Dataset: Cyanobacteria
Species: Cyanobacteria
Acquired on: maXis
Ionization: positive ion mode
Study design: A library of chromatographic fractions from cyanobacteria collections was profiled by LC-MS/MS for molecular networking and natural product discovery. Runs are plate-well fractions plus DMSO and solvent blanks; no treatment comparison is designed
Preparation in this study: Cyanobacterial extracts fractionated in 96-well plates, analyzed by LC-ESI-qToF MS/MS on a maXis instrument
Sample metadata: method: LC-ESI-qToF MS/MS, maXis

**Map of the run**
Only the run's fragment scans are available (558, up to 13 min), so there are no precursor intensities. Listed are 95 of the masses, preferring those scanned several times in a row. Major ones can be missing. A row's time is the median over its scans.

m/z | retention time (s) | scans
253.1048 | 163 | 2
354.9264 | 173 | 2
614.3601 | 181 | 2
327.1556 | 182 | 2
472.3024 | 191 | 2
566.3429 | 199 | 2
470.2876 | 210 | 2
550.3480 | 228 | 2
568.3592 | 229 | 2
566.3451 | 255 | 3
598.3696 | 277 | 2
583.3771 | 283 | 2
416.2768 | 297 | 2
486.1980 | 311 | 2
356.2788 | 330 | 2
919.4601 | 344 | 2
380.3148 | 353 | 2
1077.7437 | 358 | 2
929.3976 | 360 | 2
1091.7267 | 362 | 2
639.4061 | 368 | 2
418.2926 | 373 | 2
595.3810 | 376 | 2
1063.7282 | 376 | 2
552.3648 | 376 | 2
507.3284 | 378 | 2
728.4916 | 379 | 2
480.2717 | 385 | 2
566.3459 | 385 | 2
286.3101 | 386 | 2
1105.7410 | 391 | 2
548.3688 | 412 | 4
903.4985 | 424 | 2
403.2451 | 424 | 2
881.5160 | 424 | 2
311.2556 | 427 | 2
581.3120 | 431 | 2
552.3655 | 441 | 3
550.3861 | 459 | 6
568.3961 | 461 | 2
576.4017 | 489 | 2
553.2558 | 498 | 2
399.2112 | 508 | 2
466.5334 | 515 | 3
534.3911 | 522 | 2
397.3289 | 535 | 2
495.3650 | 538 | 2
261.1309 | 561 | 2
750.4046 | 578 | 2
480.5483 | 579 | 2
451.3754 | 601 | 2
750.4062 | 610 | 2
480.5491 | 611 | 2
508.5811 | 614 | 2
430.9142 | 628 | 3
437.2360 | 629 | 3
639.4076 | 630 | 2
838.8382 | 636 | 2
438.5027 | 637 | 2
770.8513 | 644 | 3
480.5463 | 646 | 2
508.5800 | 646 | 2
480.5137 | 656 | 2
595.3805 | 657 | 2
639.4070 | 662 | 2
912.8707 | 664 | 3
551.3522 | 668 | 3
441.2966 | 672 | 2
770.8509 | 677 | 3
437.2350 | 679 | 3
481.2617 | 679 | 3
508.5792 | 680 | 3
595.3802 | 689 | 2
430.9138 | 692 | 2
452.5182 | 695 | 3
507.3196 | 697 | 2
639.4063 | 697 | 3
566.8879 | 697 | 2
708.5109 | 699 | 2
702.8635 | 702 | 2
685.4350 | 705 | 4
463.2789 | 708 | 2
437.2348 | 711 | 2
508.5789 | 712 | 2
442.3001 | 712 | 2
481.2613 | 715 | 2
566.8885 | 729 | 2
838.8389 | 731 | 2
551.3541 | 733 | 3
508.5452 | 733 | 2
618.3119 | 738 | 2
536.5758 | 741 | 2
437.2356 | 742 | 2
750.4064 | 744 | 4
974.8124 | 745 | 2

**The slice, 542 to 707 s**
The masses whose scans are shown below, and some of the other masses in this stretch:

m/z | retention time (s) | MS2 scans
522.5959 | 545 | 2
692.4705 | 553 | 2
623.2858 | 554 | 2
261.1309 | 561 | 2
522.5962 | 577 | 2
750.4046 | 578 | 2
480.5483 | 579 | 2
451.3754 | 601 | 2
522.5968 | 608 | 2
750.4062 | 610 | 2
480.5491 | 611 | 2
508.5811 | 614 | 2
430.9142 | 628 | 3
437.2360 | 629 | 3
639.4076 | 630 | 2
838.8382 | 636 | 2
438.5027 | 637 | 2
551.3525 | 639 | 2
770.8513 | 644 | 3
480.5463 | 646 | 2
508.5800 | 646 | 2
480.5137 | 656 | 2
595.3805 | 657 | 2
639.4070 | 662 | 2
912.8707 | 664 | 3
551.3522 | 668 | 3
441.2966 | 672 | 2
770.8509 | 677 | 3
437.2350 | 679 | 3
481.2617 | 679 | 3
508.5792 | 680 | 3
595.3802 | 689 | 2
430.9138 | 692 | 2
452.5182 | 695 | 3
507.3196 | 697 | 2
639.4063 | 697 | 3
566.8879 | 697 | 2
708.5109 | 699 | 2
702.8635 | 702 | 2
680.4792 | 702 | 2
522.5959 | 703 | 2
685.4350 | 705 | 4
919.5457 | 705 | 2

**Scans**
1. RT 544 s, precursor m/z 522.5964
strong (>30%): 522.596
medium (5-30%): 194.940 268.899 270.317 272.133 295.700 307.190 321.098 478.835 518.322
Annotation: Best ion formula, uncertain: C36H76N+. This scan alone may not settle the call.

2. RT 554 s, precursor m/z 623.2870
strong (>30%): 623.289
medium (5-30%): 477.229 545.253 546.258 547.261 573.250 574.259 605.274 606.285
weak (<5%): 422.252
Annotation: Likely formula C36H38N4O6 ([M+H]+, ion C36H39N4O6+). This scan alone may not settle the call. Confidence 0.83.
Peaks:
  477.229 C30H29N4O2+
  545.253 C34H33N4O3+ (loss of C2H6O3)
  573.250 C35H33N4O4+
  605.274 C36H37N4O5+ (loss of H2O)
  623.289 precursor

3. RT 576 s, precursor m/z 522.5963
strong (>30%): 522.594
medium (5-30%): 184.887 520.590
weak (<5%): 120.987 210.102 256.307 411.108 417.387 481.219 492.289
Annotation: Best ion formula, uncertain: C36H76N+. This scan alone may not settle the call.

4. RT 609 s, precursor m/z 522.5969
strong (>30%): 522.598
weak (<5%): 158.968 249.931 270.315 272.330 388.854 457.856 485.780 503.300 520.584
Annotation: Best ion formula, uncertain: C36H76N+.

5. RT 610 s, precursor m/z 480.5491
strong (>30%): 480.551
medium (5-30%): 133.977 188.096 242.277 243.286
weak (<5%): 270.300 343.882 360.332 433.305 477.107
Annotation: Best ion formula, uncertain: C33H70N+. This scan alone may not settle the call.

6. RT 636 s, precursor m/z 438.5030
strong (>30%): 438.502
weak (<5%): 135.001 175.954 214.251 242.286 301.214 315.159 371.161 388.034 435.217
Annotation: Best ion formula, uncertain: C30H64N+. This scan alone may not settle the call.

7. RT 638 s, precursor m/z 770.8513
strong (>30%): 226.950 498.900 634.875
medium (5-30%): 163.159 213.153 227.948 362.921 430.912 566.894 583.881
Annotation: Reads as salt cluster ion. This scan alone may not settle the call. Confidence 0.88.

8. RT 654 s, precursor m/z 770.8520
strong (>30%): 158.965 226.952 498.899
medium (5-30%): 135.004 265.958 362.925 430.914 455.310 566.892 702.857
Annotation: Reads as salt cluster ion. This scan alone may not settle the call. Confidence 0.88.

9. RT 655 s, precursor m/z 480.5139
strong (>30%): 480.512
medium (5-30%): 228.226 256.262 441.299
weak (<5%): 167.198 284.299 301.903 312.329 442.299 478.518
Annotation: Best ion formula, uncertain: C32H66NO+.

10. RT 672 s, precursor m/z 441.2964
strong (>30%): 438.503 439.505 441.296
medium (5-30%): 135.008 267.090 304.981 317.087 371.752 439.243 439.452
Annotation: Best ion formula, uncertain: C26H42NaO4+. This scan alone may not settle the call.

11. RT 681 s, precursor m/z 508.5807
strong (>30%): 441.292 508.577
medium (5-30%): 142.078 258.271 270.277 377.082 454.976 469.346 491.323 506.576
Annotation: Best ion formula, uncertain: C35H74N+. This scan alone may not settle the call.

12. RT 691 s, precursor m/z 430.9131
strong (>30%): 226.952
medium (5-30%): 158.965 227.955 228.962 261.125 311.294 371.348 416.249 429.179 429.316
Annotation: Reads as salt cluster ion. Confidence 0.80.

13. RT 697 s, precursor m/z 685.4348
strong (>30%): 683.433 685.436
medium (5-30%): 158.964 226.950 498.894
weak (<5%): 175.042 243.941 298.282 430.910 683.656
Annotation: Best ion formula, uncertain: C42H63NaO4P+. This ion alone may not settle the call.

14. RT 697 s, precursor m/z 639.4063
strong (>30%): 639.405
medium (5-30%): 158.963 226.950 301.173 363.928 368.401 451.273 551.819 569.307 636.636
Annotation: Best ion formula, uncertain: C33H60NaO10+. This scan alone may not settle the call.

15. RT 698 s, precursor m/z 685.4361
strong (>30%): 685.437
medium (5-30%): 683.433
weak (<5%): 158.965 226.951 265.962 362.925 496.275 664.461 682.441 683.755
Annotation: The ion is C42H63NaO4P+. This ion alone may not settle the call.

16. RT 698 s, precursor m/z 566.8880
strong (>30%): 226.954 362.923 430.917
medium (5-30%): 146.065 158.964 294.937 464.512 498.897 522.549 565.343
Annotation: Reads as salt cluster ion. This scan alone may not settle the call. Confidence 0.64.

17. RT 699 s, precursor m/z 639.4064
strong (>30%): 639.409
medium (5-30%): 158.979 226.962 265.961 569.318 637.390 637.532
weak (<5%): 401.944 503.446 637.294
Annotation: Best ion formula, uncertain: C33H60NaO10+. This scan alone may not settle the call.

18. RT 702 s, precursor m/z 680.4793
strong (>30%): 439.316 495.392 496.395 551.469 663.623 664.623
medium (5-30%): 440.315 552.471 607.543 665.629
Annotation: Best ion formula, uncertain: C42H67NO4P+. This scan alone may not settle the call.

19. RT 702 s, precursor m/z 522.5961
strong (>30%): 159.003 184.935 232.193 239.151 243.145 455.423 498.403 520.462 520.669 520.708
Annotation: Best ion formula, uncertain: C36H76N+.

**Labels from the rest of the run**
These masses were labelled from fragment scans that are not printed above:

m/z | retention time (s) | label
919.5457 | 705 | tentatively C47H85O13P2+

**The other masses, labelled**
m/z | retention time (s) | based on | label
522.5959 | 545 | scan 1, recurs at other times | tentatively C36H76N+ (perhaps background, or a peak's tail)
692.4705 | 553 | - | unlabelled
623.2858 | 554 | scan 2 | probably C36H38N4O6 [M+H]+
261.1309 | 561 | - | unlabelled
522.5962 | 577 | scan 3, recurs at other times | tentatively C36H76N+ (perhaps background, or a peak's tail)
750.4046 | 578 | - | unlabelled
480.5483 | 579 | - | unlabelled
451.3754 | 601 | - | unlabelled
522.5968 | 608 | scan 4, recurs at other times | tentatively C36H76N+ (perhaps background, or a peak's tail)
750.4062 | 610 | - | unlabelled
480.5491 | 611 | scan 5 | tentatively C33H70N+
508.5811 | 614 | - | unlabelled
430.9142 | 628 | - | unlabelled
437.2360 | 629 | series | likely an ethoxylated polymer, in a series with steps of C2H4O
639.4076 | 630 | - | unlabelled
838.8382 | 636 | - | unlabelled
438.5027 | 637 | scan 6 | tentatively C30H64N+
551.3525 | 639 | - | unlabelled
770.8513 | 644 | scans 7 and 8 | probably a salt cluster ion
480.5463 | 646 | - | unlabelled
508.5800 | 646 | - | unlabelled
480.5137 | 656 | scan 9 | tentatively C32H66NO+
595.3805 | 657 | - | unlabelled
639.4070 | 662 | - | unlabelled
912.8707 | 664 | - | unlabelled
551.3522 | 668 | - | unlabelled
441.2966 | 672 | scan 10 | tentatively C26H42NaO4+
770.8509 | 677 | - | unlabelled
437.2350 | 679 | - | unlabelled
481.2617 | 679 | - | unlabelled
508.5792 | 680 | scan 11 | tentatively C35H74N+
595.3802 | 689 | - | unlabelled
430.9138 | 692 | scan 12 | probably a salt cluster ion
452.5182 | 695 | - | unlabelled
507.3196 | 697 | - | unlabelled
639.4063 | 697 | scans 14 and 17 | tentatively C33H60NaO10+
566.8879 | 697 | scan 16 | probably a salt cluster ion
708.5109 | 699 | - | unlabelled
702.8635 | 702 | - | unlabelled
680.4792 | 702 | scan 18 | tentatively C42H67NO4P+
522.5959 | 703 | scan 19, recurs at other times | tentatively C36H76N+ (perhaps background, or a peak's tail)
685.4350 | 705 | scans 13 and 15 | tentatively C42H63NaO4P+